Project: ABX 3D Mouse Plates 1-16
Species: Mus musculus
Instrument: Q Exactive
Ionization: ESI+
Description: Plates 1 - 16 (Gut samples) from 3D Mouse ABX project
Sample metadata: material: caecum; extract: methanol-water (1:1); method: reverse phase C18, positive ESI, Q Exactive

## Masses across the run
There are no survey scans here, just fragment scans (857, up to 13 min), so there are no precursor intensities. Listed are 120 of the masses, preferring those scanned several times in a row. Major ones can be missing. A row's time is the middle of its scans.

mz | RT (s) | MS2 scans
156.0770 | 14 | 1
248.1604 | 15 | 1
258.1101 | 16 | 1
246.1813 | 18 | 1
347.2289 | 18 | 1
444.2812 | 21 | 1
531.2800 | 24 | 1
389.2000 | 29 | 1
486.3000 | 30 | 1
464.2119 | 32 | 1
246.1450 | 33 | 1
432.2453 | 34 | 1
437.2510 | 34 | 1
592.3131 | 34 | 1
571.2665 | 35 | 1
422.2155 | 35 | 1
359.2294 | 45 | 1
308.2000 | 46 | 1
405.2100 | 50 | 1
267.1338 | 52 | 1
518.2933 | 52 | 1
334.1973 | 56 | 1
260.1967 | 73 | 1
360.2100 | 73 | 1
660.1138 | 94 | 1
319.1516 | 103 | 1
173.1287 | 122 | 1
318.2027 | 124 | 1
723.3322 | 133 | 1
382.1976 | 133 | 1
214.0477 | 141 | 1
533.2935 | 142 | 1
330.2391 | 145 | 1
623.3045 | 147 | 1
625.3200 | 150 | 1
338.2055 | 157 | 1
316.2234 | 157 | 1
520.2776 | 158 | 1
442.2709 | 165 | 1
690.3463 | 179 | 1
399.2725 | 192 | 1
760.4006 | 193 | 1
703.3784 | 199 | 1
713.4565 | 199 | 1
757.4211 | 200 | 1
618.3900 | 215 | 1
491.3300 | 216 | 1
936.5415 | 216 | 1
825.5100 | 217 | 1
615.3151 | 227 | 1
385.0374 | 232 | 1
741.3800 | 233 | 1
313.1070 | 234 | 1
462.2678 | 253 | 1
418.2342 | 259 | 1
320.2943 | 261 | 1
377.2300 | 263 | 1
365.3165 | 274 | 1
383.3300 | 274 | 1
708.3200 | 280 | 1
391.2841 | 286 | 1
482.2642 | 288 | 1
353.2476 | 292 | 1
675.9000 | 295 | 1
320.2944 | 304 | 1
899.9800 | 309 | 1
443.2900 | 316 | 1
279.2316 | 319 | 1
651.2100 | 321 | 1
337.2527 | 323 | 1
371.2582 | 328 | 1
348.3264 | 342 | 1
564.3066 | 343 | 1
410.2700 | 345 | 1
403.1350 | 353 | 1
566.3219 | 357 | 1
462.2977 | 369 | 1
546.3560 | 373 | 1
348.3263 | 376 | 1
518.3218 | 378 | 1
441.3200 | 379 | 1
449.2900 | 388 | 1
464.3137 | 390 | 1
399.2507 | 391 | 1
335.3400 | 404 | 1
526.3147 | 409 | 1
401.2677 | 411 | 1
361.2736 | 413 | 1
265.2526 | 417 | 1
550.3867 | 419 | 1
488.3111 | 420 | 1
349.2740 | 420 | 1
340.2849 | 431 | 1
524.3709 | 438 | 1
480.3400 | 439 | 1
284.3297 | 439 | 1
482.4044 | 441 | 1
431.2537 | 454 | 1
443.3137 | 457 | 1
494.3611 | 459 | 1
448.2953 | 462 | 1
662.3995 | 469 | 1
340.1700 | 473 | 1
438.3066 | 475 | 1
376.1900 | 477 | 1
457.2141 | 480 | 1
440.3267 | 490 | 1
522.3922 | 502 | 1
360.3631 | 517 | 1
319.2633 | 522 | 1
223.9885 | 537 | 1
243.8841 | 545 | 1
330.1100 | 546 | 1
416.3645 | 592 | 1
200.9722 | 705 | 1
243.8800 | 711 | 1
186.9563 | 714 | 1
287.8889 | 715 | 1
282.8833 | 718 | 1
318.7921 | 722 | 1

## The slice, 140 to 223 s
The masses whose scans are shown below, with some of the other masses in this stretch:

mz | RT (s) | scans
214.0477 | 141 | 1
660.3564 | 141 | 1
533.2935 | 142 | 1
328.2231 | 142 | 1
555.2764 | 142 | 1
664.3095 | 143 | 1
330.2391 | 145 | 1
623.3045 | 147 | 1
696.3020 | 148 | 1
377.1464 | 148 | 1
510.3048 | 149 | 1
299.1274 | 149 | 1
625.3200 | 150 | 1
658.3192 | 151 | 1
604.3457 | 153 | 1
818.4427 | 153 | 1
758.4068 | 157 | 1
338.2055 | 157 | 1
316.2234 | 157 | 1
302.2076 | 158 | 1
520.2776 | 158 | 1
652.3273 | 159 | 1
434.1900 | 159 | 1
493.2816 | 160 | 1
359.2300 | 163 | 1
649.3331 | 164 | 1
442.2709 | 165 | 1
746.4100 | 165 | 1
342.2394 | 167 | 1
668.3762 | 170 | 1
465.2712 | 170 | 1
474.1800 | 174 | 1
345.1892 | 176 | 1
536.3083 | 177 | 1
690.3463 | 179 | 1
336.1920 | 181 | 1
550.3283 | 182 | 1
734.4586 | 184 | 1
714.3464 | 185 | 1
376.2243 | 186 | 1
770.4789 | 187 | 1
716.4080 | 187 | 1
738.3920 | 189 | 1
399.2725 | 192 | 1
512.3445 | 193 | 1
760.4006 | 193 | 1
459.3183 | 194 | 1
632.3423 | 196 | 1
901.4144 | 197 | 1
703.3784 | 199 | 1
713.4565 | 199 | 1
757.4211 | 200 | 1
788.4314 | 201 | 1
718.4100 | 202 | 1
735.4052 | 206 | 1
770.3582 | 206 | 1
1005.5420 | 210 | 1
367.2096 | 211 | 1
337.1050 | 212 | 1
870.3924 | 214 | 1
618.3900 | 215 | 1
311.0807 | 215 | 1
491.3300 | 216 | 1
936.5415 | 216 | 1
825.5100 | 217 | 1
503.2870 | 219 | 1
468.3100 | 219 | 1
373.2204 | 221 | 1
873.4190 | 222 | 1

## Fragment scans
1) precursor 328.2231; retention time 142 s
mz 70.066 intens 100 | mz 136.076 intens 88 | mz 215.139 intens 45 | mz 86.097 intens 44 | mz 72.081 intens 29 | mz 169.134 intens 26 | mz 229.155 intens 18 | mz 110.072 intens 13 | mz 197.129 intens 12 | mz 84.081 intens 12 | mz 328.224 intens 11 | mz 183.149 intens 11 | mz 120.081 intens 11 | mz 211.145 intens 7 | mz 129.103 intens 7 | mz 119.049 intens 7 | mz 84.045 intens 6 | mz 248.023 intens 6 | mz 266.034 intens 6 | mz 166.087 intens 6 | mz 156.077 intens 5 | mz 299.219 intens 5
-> [M+H]+ of C16H29N3O4; a weak lead is Ile-Pro-Val, CCC(C)C(N)C(=O)N1CCCC1C(=O)NC(C(=O)O)C(C)C or something close to it. Estimated probability 0.52.
Fragment ions: 70.066 C4H8N+; 72.081 C4H10N+; 84.045 C4H6NO+; 84.081 C5H10N+; 86.097 C5H12N+; 110.072 C5H8N3+; 119.049 C8H7O+; 120.081 C8H10N+; 129.103 C6H13N2O+; 136.076 C8H10NO+; 156.077 C6H10N3O2+; 166.087 C9H12NO2+; 169.134 C9H17N2O+; 183.149 C10H19N2O+; 197.129 C10H17N2O2+; 211.145 C11H19N2O2+; 215.139 C10H19N2O3+; 229.155 C11H21N2O3+ (C5H9NO lost); 328.224 precursor

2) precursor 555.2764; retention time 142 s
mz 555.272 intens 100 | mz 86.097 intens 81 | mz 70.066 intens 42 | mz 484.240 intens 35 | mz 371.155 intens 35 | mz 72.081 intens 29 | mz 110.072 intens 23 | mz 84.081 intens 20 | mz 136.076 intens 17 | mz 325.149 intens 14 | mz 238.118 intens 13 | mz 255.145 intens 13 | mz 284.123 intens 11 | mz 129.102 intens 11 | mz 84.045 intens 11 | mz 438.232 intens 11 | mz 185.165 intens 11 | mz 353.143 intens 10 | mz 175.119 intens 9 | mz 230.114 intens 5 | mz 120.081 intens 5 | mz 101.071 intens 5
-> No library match. No confident formula. Small ions: 136.076 C8H10NO+, 129.102 C6H13N2O+, 120.081 C8H10N+, 110.072 C5H8N3+, 101.071 C4H9N2O+, 86.097 C5H12N+, 84.081 C5H10N+, 84.045 C4H6NO+, 72.081 C4H10N+, 70.066 C4H8N+. Commonly read as 136.076 (tyrosine immonium), 110.072 (histidine immonium), 86.097 (leucine or isoleucine immonium), though other structures fit.

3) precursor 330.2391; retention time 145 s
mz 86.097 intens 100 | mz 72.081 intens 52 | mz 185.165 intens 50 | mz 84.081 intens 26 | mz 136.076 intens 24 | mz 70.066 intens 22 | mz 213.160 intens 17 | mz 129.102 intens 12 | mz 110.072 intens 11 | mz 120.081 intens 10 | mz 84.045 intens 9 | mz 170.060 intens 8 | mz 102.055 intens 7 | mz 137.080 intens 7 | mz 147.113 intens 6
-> Likely formula C16H31N3O4 ([M+H]+, ion C16H32N3O4+). Estimated probability 0.97.
Structure candidates for C16H31N3O4 [M+H]+, most likely first: Leu-Val-Val, CC(C)CC(N)C(=O)NC(C(=O)NC(C(=O)O)C(C)C)C(C)C, p=0.11; Ile-Val-Val, CCC(C)C(N)C(=O)NC(C(=O)NC(C(=O)O)C(C)C)C(C)C, p=0.05; Val-Ile-Val, CCC(C)C(NC(=O)C(N)C(C)C)C(=O)NC(C(=O)O)C(C)C, p=0.05; Val-Leu-Val, CC(C)CC(NC(=O)C(N)C(C)C)C(=O)NC(C(=O)O)C(C)C, p=0.03; other, p=0.76
Fragment ions: 70.066 C4H8N+; 72.081 C4H10N+; 84.045 C4H6NO+; 84.081 C5H10N+; 86.097 C5H12N+; 102.055 C4H8NO2+; 110.072 C5H8N3+; 120.081 C8H10N+; 129.102 C6H13N2O+; 136.076 C8H10NO+; 147.113 C6H15N2O2+; 170.060 C11H8NO+; 185.165 C10H21N2O+; 213.160 C11H21N2O2+

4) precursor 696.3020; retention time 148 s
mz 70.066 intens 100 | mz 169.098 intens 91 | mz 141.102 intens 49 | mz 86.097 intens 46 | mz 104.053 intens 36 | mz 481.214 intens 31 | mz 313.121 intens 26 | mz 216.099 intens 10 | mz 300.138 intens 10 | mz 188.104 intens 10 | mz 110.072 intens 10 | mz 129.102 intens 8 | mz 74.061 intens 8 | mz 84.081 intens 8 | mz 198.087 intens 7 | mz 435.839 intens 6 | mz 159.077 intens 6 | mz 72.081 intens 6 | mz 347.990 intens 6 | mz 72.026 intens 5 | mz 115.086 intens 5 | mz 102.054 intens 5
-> Likely formula C30H45N7O10S ([M+H]+, ion C30H46N7O10S+). Estimated probability 0.83.
Fragment ions: 70.066 C4H8N+; 72.081 C4H10N+; 74.061 C3H8NO+; 84.081 C5H10N+; 86.097 C5H12N+; 102.054 C4H8NO2+; 104.053 C4H10NS+; 110.072 C5H8N3+; 115.086 C5H11N2O+; 129.102 C6H13N2O+; 141.102 C7H13N2O+; 159.077 C6H11N2O3+; 169.098 C8H13N2O2+; 188.104 C7H14N3O3+; 198.087 C8H12N3O3+; 216.099 C8H14N3O4+

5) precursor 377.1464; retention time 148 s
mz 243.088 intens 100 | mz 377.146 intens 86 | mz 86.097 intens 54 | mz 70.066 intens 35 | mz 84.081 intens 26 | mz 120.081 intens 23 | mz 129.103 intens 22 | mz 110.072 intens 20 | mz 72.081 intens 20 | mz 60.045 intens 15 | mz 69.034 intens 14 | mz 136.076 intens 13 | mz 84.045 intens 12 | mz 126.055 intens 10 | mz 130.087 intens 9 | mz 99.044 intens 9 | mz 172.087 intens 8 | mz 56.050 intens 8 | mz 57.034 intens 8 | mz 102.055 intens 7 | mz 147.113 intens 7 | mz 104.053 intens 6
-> [M+H]+ of C17H20N4O6, probably Riboflavin, Cc1cc2nc3c(=O)[nH]c(=O)nc-3n(CC(O)C(O)C(O)CO)c2cc1C. Estimated probability 0.86.
Structure candidates for C17H20N4O6 [M+H]+, most likely first: Riboflavin, Cc1cc2nc3c(=O)[nH]c(=O)nc-3n(CC(O)C(O)C(O)CO)c2cc1C, p=0.86; other, p=0.14
Fragment ions: 56.050 C3H6N+; 57.034 C3H5O+; 60.045 C2H6NO+; 69.034 C4H5O+; 70.066 C4H8N+; 72.081 C4H10N+; 84.045 C4H6NO+; 84.081 C5H10N+; 86.097 C5H12N+; 99.044 C5H7O2+; 102.055 C4H8NO2+; 110.072 C5H8N3+; 120.081 C8H10N+; 126.055 C6H8NO2+; 129.103 C6H13N2O+; 130.087 C6H12NO2+; 136.076 C8H10NO+; 147.113 C6H15N2O2+; 172.087 C10H10N3+; 243.088 C12H11N4O2+ from *n1c2nc(=O)[nH]c(=O)c-2nc2cc(C)c(C)cc21; 377.146 precursor

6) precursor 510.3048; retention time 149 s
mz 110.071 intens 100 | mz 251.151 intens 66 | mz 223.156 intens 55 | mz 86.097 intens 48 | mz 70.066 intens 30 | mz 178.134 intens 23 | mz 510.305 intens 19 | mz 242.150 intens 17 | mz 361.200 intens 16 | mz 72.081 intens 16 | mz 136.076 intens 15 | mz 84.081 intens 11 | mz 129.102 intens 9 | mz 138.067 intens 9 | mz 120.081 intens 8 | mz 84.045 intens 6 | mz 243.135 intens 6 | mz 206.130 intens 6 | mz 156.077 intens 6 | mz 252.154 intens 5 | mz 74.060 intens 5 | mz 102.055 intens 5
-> Likely formula C23H39N7O6 ([M+H]+, ion C23H40N7O6+). Estimated probability 0.76.
Fragment ions: 70.066 C4H8N+; 72.081 C4H10N+; 74.060 C3H8NO+; 84.045 C4H6NO+; 84.081 C5H10N+; 86.097 C5H12N+; 102.055 C4H8NO2+; 110.071 C5H8N3+; 120.081 C8H10N+; 129.102 C6H13N2O+; 136.076 C8H10NO+; 138.067 C6H8N3O+; 156.077 C6H10N3O2+; 178.134 C10H16N3+; 206.130 C11H16N3O+; 223.156 C11H19N4O+; 242.150 C11H20N3O3+; 251.151 C12H19N4O2+; 510.305 precursor

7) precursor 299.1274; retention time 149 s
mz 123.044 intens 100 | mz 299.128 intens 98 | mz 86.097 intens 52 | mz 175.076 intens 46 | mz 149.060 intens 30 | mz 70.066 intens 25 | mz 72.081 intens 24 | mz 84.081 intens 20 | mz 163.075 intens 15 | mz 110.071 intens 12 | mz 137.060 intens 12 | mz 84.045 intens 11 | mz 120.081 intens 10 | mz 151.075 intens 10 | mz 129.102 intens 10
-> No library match. Formula candidates: C13H20ClN4O2+ 0.18. Small ions: 129.102 C6H13N2O+, 123.044 C7H7O2+, 120.081 C8H10N+, 110.071 C5H8N3+, 86.097 C5H12N+, 84.081 C5H10N+, 84.045 C4H6NO+, 72.081 C4H10N+, 70.066 C4H8N+. Commonly read as 86.097 (leucine or isoleucine immonium), 84.081 (lysine or pipecolate immonium), 70.066 (proline immonium), though other structures fit.

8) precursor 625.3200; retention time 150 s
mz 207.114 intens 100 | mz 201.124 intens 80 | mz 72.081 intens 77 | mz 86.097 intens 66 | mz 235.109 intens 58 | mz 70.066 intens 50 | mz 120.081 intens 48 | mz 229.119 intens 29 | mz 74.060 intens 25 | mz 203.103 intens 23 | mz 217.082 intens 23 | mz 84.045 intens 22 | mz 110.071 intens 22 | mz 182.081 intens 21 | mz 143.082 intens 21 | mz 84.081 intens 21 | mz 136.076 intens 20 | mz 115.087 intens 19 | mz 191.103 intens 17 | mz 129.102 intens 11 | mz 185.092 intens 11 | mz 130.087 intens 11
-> Likely formula C28H44N6O10 ([M+H]+, ion C28H45N6O10+). Estimated probability 0.81.
Structure candidates for C28H44N6O10 [M+H]+, most likely first: CC(NC(=O)C(NC(=O)C(NC(=O)C(NC(=O)C(Cc1ccccc1)NC(=O)C(N)CO)C(C)C)C(C)O)C(C)O)C(=O)O (in silico), p=0.19; other, p=0.81
Fragment ions: 70.066 C4H8N+; 72.081 C4H10N+; 74.060 C3H8NO+; 84.045 C4H6NO+; 84.081 C5H10N+; 86.097 C5H12N+; 110.071 C5H8N3+; 115.087 C5H11N2O+; 120.081 C8H10N+; 129.102 C6H13N2O+; 130.087 C6H12NO2+; 136.076 C8H10NO+; 143.082 C6H11N2O2+; 182.081 C9H12NO3+; 185.092 C8H13N2O3+; 201.124 C9H17N2O3+; 207.114 C11H15N2O2+; 217.082 C8H13N2O5+; 229.119 C10H17N2O4+; 235.109 C12H15N2O3+

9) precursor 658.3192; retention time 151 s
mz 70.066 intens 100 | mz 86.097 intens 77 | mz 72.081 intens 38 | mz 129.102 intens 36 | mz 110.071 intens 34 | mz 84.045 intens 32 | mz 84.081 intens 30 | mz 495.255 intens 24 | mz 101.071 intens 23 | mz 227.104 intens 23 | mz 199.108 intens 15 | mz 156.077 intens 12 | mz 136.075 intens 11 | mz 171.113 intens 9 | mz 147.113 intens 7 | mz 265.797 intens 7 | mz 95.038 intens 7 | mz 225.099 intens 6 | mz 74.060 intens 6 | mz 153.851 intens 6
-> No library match. No confident formula. Small ions: 171.113 C8H15N2O2+, 156.077 C6H10N3O2+, 147.113 C6H15N2O2+, 129.102 C6H13N2O+, 110.071 C5H8N3+, 101.071 C4H9N2O+, 86.097 C5H12N+, 84.081 C5H10N+, 84.045 C4H6NO+, 74.060 C3H8NO+, 72.081 C4H10N+, 70.066 C4H8N+. Commonly read as 110.071 (histidine immonium), 86.097 (leucine or isoleucine immonium), 84.081 (lysine or pipecolate immonium), though other structures fit.

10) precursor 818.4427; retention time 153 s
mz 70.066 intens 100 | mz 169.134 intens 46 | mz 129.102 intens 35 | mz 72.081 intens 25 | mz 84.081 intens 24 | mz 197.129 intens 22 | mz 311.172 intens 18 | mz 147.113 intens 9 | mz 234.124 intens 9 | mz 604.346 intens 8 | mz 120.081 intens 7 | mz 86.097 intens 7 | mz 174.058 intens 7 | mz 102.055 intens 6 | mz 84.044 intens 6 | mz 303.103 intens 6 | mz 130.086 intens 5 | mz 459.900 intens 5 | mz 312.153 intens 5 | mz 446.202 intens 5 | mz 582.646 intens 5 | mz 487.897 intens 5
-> [M+H]+ of C38H59N9O11; a weak lead is CC(C)C(N)C(=O)NC(CC(=O)O)C(=O)N1CCCC1C(=O)NC(C(=O)NC(CC(N)=O)C(=O)NC(Cc1ccccc1)C(=O)NC(CCCCN)C(=O)O)C(C)C or something close to it. Estimated probability 0.60.
Fragment ions: 70.066 C4H8N+; 72.081 C4H10N+; 84.044 C4H6NO+; 84.081 C5H10N+; 86.097 C5H12N+; 102.055 C4H8NO2+; 120.081 C8H10N+; 129.102 C6H13N2O+; 130.086 C6H12NO2+; 147.113 C6H15N2O2+; 169.134 C9H17N2O+; 197.129 C10H17N2O2+; 234.124 C12H16N3O2+; 312.153 C10H18N9O3+

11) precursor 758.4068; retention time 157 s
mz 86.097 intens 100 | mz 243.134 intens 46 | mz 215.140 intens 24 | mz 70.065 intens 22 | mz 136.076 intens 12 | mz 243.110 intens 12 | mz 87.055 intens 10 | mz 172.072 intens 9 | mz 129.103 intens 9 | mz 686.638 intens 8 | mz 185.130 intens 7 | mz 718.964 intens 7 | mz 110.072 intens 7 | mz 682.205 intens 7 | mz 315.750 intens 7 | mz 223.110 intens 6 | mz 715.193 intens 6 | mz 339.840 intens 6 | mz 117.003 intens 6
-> Likely formula C32H55N9O12 ([M+H]+, ion C32H56N9O12+). A better scan would help confirm this. Estimated probability 0.72.
Fragment ions: 70.065 C4H8N+; 86.097 C5H12N+; 87.055 C3H7N2O+; 110.072 C5H8N3+; 129.103 C6H13N2O+; 136.076 C8H10NO+; 172.072 C6H10N3O3+; 215.140 C10H19N2O3+; 243.134 C11H19N2O4+

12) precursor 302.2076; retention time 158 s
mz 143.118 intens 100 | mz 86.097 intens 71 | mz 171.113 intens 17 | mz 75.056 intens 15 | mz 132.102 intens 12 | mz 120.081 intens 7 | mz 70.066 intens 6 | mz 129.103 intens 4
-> Likely formula C14H27N3O4 ([M+H]+, ion C14H28N3O4+). Estimated probability 0.99.
Structure candidates for C14H27N3O4 [M+H]+, most likely first: Gly-Ile-Ile, CCC(C)C(NC(=O)C(NC(=O)CN)C(C)CC)C(=O)O, p=0.17; Gly-Leu-Ile, CCC(C)C(NC(=O)C(CC(C)C)NC(=O)CN)C(=O)O, p=0.05; Gly-Ile-Leu, CCC(C)C(NC(=O)CN)C(=O)NC(CC(C)C)C(=O)O, p=0.04; other, p=0.74
Fragment ions: 70.066 C4H8N+; 75.056 C2H7N2O+; 86.097 C5H12N+; 120.081 C8H10N+; 129.103 C6H13N2O+; 132.102 C6H14NO2+; 143.118 C7H15N2O+; 171.113 C8H15N2O2+

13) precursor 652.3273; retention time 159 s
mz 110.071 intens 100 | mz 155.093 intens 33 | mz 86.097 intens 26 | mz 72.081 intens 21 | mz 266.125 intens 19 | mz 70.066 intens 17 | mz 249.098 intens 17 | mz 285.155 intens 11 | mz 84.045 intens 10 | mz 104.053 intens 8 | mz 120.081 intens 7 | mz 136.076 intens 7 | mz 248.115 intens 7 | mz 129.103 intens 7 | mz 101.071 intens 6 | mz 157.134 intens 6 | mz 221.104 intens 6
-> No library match. No confident formula. Small ions: 157.134 C8H17N2O+, 155.093 C6H11N4O+, 136.076 C8H10NO+, 129.103 C6H13N2O+, 120.081 C8H10N+, 110.071 C5H8N3+, 101.071 C4H9N2O+, 86.097 C5H12N+, 84.045 C4H6NO+, 72.081 C4H10N+, 70.066 C4H8N+. Commonly read as 110.071 (histidine immonium), 86.097 (leucine or isoleucine immonium), 70.066 (proline immonium), though other structures fit.

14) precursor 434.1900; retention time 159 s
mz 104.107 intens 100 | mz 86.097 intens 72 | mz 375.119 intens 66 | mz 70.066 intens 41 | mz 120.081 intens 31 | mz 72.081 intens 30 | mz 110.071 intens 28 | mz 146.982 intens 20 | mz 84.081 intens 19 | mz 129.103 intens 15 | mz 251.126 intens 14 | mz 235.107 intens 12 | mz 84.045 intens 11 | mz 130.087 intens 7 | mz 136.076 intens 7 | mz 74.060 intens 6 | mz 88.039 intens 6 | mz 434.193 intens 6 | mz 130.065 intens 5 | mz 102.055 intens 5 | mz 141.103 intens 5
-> Tentatively the lipid LPC 9:1;O (C17H34NO8P, [M+Na]+). Estimated probability 0.91.
Fragment ions: 70.066 C4H8N+; 72.081 C4H10N+; 74.060 C3H8NO+; 84.045 C4H6NO+; 84.081 C5H10N+; 86.097 C5H12N+; 88.039 C3H6NO2+; 102.055 C4H8NO2+; 104.107 C5H14NO+; 120.081 C8H10N+; 130.065 C9H8N+; 130.087 C6H12NO2+; 136.076 C8H10NO+; 146.982 C2H5NaO4P+; 235.107 C8H21NaO4P+; 251.126 C12H20NaO4+; 375.119 C14H25NaO8P+ (C3H9N lost); 434.193 precursor

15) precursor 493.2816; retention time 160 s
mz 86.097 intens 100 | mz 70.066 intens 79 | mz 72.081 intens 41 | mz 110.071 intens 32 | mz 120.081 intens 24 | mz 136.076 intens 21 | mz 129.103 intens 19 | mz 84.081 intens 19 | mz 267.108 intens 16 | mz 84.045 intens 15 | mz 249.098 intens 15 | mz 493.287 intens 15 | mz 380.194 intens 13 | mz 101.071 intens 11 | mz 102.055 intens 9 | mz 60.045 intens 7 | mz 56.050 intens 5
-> Likely formula C28H36N4O4 ([M+H]+, ion C28H37N4O4+). A better scan would help confirm this. Estimated probability 0.74.
Structure candidates for C28H36N4O4 [M+H]+, most likely first: O=C1C2c3cc(ccc3OC2c2ccc(O)cc2)C2CC(O)=NCCCN1CCCCNCCCN2, p=0.27; O=C1CC2NCCCCNCCCN(CCCN1)C(=O)C1c3cc2ccc3OC1c1ccc(O)cc1, p=0.06; O=C1CC2NCCCNCCCCN(CCCN1)C(=O)C=Cc1ccc(O)c(c1)Oc1ccc2cc1, p=0.06; O=C1CC2NCCCNCCCCN(CCCN1)C(=O)C1c3c(cccc32)OC1c1ccc(O)cc1, p=0.05; other, p=0.56
Fragment ions: 56.050 C3H6N+; 60.045 C2H6NO+; 70.066 C4H8N+; 72.081 C4H10N+; 84.045 C4H6NO+; 84.081 C5H10N+; 86.097 C5H12N+; 101.071 C4H9N2O+; 102.055 C4H8NO2+; 110.071 C5H8N3+; 120.081 C8H10N+; 129.103 C6H13N2O+; 136.076 C8H10NO+; 249.098 C11H13N4O3+; 267.108 C11H15N4O4+; 493.287 precursor

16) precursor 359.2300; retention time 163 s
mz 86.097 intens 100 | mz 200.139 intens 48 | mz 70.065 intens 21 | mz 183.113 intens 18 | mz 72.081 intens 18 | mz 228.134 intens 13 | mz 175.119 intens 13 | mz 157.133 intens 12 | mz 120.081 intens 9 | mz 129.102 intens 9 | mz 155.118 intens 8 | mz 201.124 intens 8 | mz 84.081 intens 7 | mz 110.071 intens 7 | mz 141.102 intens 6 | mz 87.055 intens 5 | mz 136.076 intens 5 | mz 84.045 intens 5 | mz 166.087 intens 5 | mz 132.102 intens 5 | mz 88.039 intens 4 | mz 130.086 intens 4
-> [M+H]+ of C16H30N4O5; a weak lead is Leu-Asn-Ile, CCC(C)C(NC(=O)C(CC(N)=O)NC(=O)C(N)CC(C)C)C(=O)O or something close to it. Estimated probability 0.51.
Structure candidates for C16H30N4O5 [M+H]+, most likely first: Leu-Asn-Ile, CCC(C)C(NC(=O)C(CC(N)=O)NC(=O)C(N)CC(C)C)C(=O)O, p=0.16; Ile-Asn-Ile, CCC(C)C(N)C(=O)NC(CC(N)=O)C(=O)NC(C(=O)O)C(C)CC, p=0.12; Ile-Asn-Leu, CCC(C)C(N)C(=O)NC(CC(N)=O)C(=O)NC(CC(C)C)C(=O)O, p=0.07; Leu-Asn-Leu, CC(C)CC(N)C(=O)NC(CC(N)=O)C(=O)NC(CC(C)C)C(=O)O, p=0.06; other, p=0.59
Fragment ions: 70.065 C4H8N+; 72.081 C4H10N+; 84.045 C4H6NO+; 84.081 C5H10N+; 86.097 C5H12N+; 87.055 C3H7N2O+; 88.039 C3H6NO2+; 110.071 C5H8N3+; 120.081 C8H10N+; 129.102 C6H13N2O+; 130.086 C6H12NO2+; 132.102 C6H14NO2+; 136.076 C8H10NO+; 141.102 C7H13N2O+; 155.118 C8H15N2O+; 157.133 C8H17N2O+; 166.087 C9H12NO2+; 175.119 C6H15N4O2+; 183.113 C9H15N2O2+; 200.139 C9H18N3O2+; 201.124 C9H17N2O3+; 228.134 C10H18N3O3+

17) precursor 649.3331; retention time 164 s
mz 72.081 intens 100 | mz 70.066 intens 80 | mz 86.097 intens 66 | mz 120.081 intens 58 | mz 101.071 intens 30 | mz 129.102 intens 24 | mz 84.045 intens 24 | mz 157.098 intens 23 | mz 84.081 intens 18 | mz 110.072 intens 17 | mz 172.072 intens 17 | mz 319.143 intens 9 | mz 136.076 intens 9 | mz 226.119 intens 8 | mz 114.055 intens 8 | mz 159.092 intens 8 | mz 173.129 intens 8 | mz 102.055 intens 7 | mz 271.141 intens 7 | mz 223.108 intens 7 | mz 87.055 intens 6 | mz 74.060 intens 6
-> Likely formula C29H44N8O9 ([M+H]+, ion C29H45N8O9+). Estimated probability 0.81.
Fragment ions: 70.066 C4H8N+; 72.081 C4H10N+; 74.060 C3H8NO+; 84.045 C4H6NO+; 84.081 C5H10N+; 86.097 C5H12N+; 87.055 C3H7N2O+; 101.071 C4H9N2O+; 102.055 C4H8NO2+; 110.072 C5H8N3+; 114.055 C5H8NO2+; 120.081 C8H10N+; 129.102 C6H13N2O+; 136.076 C8H10NO+; 157.098 C7H13N2O2+; 159.092 C10H11N2+; 172.072 C6H10N3O3+; 173.129 C8H17N2O2+; 223.108 C11H15N2O3+; 226.119 C10H16N3O3+; 319.143 C16H15N8+

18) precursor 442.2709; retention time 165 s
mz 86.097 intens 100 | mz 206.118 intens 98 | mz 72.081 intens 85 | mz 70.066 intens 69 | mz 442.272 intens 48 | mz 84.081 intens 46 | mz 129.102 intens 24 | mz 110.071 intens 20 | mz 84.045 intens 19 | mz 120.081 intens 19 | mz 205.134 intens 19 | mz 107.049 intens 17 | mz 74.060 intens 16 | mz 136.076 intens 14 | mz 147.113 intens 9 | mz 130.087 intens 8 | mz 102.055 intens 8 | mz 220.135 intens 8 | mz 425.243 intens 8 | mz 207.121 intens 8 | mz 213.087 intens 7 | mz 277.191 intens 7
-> Likely formula C25H35N3O4 ([M+H]+, ion C25H36N3O4+). Estimated probability 0.83.
Structure candidates for C25H35N3O4 [M+H]+, most likely first: NCCCCN(CCCNC(=O)CCc1ccc(O)cc1)C(=O)CCc1ccc(O)cc1 (in silico), p=0.09; O=C(CCc1ccc(O)cc1)NCCCCNCCCNC(=O)CCc1ccc(O)cc1 (in silico), p=0.05; other, p=0.86
Fragment ions: 70.066 C4H8N+; 72.081 C4H10N+; 74.060 C3H8NO+; 84.045 C4H6NO+; 84.081 C5H10N+; 86.097 C5H12N+; 102.055 C4H8NO2+; 107.049 C7H7O+; 110.071 C5H8N3+; 120.081 C8H10N+; 129.102 C6H13N2O+; 130.087 C6H12NO2+; 136.076 C8H10NO+; 147.113 C6H15N2O2+; 205.134 C12H17N2O+; 206.118 C12H16NO2+; 213.087 C9H13N2O4+; 220.135 C13H18NO2+; 277.191 C16H25N2O2+; 425.243 C25H33N2O4+ (NH3 lost); 442.272 precursor

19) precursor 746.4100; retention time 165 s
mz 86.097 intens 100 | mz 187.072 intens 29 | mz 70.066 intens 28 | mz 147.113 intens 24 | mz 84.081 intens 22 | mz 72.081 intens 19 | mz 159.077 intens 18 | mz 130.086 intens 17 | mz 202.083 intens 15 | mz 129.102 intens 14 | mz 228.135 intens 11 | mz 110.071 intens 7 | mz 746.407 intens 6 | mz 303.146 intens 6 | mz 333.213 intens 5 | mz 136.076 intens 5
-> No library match. No confident formula. Small ions: 159.077 C6H11N2O3+, 147.113 C6H15N2O2+, 136.076 C8H10NO+, 130.086 C6H12NO2+, 129.102 C6H13N2O+, 110.071 C5H8N3+, 86.097 C5H12N+, 84.081 C5H10N+, 72.081 C4H10N+, 70.066 C4H8N+. Commonly read as 86.097 (leucine or isoleucine immonium), 84.081 (lysine or pipecolate immonium), 70.066 (proline immonium), though other structures fit.

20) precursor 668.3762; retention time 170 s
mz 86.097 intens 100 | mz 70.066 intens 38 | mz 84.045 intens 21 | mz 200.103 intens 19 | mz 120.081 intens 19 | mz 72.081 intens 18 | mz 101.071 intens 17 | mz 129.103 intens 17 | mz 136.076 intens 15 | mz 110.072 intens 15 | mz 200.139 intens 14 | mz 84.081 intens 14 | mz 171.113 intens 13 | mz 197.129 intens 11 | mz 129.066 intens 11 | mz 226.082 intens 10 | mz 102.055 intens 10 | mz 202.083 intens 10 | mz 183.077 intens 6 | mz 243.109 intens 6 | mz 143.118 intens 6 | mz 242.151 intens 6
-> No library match. No confident formula. Small ions: 171.113 C8H15N2O2+, 143.118 C7H15N2O+, 136.076 C8H10NO+, 129.103 C6H13N2O+, 129.066 C5H9N2O2+, 120.081 C8H10N+, 110.072 C5H8N3+, 102.055 C4H8NO2+, 101.071 C4H9N2O+, 86.097 C5H12N+, 84.081 C5H10N+, 84.045 C4H6NO+, 72.081 C4H10N+, 70.066 C4H8N+. Commonly read as 120.081 (phenylalanine immonium), 86.097 (leucine or isoleucine immonium), 84.045 (glutamate or glutamine fragment), though other structures fit.

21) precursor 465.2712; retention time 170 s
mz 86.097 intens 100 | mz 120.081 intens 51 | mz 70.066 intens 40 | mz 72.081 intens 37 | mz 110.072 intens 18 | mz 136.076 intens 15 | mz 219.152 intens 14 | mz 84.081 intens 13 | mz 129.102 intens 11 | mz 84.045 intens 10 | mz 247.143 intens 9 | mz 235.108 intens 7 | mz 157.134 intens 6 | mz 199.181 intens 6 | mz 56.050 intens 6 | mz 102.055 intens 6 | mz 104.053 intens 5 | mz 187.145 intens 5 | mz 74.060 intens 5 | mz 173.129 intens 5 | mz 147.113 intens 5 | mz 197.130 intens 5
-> Tentative composition C23H37N4O6+. Estimated probability 0.71.
Fragment ions: 56.050 C3H6N+; 70.066 C4H8N+; 72.081 C4H10N+; 74.060 C3H8NO+; 84.045 C4H6NO+; 84.081 C5H10N+; 86.097 C5H12N+; 102.055 C4H8NO2+; 110.072 C5H8N3+; 120.081 C8H10N+; 129.102 C6H13N2O+; 136.076 C8H10NO+; 147.113 C6H15N2O2+; 157.134 C8H17N2O+; 173.129 C8H17N2O2+; 187.145 C9H19N2O2+; 197.130 C10H17N2O2+; 199.181 C11H23N2O+; 235.108 C12H15N2O3+

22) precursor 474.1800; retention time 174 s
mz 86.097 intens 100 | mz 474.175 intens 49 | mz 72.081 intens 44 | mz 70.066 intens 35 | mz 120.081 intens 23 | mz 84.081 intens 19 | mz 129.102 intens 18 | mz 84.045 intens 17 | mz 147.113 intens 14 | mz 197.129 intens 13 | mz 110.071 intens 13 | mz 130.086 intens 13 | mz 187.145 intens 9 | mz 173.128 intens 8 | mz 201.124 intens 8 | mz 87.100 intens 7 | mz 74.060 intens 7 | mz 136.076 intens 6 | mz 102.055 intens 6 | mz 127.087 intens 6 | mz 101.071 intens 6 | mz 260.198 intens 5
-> Tentative composition C17H32NO14+. The call may need more than this one scan. Estimated probability 0.61.

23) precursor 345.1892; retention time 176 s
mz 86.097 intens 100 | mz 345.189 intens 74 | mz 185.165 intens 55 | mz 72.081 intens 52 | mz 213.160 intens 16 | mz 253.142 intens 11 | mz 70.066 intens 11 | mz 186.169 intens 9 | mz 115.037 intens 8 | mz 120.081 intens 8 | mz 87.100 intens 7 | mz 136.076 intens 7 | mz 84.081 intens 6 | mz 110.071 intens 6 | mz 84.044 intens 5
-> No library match. No confident formula. Small ions: 136.076 C8H10NO+, 120.081 C8H10N+, 110.071 C5H8N3+, 86.097 C5H12N+, 84.081 C5H10N+, 84.044 C4H6NO+, 72.081 C4H10N+, 70.066 C4H8N+. Commonly read as 86.097 (leucine or isoleucine immonium), though other structures fit.

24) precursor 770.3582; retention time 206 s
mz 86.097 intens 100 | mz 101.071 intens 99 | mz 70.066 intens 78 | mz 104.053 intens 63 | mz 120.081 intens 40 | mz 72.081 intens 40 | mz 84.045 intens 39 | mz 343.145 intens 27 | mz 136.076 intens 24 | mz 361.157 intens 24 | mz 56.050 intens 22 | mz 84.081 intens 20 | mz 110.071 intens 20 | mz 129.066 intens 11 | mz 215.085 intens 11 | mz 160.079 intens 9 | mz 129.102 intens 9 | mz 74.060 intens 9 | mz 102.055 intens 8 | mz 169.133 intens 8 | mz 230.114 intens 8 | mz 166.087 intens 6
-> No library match. No confident formula. Small ions: 136.076 C8H10NO+, 129.102 C6H13N2O+, 129.066 C5H9N2O2+, 120.081 C8H10N+, 110.071 C5H8N3+, 102.055 C4H8NO2+, 101.071 C4H9N2O+, 86.097 C5H12N+, 84.081 C5H10N+, 84.045 C4H6NO+, 74.060 C3H8NO+, 72.081 C4H10N+, 70.066 C4H8N+, 56.050 C3H6N+. Commonly read as 136.076 (tyrosine immonium), 120.081 (phenylalanine immonium), 110.071 (histidine immonium), though other structures fit.

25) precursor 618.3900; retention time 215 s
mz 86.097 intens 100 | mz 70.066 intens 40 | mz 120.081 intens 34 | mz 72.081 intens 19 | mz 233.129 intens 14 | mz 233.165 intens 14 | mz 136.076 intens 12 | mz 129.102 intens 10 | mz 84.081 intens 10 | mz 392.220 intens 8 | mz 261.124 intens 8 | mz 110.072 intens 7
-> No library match. Formula candidates: C37H52N3O5+ 0.21. Small ions: 136.076 C8H10NO+, 129.102 C6H13N2O+, 120.081 C8H10N+, 110.072 C5H8N3+, 86.097 C5H12N+, 84.081 C5H10N+, 72.081 C4H10N+, 70.066 C4H8N+. Commonly read as 120.081 (phenylalanine immonium), 86.097 (leucine or isoleucine immonium), 70.066 (proline immonium), though other structures fit.

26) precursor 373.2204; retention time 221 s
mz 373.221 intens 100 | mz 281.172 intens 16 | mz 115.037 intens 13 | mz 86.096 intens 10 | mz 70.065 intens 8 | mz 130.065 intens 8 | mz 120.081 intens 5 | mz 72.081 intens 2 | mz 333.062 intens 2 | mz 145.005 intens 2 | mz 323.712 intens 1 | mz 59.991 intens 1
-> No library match. No confident formula. Small ions: 130.065 C9H8N+, 120.081 C8H10N+, 86.096 C5H12N+, 72.081 C4H10N+, 70.065 C4H8N+. Commonly read as 130.065 (indole methylene), 120.081 (phenylalanine immonium), 86.096 (leucine or isoleucine immonium), though other structures fit.

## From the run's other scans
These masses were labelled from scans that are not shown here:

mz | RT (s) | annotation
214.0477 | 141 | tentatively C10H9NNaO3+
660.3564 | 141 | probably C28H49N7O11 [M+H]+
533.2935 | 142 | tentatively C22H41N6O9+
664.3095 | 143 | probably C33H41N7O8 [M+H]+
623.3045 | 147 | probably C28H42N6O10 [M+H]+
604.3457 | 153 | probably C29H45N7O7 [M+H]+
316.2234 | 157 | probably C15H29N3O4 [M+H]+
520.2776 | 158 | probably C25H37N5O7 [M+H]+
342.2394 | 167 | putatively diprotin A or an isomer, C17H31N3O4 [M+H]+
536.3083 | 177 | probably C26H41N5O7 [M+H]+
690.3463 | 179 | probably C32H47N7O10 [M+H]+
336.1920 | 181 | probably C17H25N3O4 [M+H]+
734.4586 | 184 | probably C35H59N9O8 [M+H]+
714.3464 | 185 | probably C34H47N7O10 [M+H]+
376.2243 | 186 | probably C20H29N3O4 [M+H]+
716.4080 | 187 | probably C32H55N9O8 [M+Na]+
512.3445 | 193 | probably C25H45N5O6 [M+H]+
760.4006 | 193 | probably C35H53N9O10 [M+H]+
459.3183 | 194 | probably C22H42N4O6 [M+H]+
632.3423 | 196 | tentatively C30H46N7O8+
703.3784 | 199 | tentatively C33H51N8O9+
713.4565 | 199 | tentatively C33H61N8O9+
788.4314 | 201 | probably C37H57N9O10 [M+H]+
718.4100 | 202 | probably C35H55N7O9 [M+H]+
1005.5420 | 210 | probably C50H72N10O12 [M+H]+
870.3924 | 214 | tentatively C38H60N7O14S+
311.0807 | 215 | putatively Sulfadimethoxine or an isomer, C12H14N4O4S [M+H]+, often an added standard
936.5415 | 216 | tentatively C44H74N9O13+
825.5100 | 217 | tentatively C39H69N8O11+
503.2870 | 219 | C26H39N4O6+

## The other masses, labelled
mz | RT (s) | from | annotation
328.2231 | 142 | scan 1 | tentatively Ile-Pro-Val or an isomer, C16H29N3O4 [M+H]+
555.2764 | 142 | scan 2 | no label
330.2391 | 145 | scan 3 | probably C16H31N3O4 [M+H]+
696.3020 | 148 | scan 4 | probably C30H45N7O10S [M+H]+
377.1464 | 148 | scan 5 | likely Riboflavin, C17H20N4O6 [M+H]+
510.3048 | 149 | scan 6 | probably C23H39N7O6 [M+H]+
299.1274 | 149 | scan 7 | no label
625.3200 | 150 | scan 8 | probably C28H44N6O10 [M+H]+
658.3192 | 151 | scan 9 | no label
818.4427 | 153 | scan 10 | tentatively CC(C)C(N)C(=O)NC(CC(=O)O)C(=O)N1CCCC1C(=O)NC(C(=O)NC(CC(N)=O)C(=O)NC(Cc1ccccc1)C(=O)NC(CCCCN)C(=O)O)C(C)C or an isomer, C38H59N9O11 [M+H]+
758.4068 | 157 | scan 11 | probably C32H55N9O12 [M+H]+
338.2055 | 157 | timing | probably [M+Na]+ of the molecule that gives 316.2234 (C15H29N3O4)
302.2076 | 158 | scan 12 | probably C14H27N3O4 [M+H]+
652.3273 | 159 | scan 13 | no label
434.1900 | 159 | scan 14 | tentatively LPC 9:1;O, C17H34NO8P [M+Na]+
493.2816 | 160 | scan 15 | probably C28H36N4O4 [M+H]+
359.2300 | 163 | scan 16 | tentatively Leu-Asn-Ile or an isomer, C16H30N4O5 [M+H]+
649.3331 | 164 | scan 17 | probably C29H44N8O9 [M+H]+
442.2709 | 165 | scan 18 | probably C25H35N3O4 [M+H]+
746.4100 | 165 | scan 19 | no label
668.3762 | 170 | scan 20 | no label
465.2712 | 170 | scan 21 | tentatively C23H37N4O6+
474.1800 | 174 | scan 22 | tentatively C17H32NO14+
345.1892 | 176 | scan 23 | no label
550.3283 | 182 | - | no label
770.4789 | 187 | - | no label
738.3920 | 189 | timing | probably [M+2Na-H]+ of the molecule that gives 716.4080 (C32H55N9O8)
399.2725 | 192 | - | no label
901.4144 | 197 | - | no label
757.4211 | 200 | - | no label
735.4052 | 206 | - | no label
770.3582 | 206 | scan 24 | no label
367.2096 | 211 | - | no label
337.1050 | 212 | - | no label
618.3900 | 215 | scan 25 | no label
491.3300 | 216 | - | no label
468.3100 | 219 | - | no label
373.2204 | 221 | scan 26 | no label
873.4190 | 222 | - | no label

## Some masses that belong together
- At 157 s, 2 masses probably come from one molecule, C15H29N3O4: 316.2234 [M+H]+ and 338.2055 [M+Na]+.
- At 187 s, 2 masses probably come from one molecule, C32H55N9O8: 716.4080 [M+Na]+ and 738.3920 [M+2Na-H]+.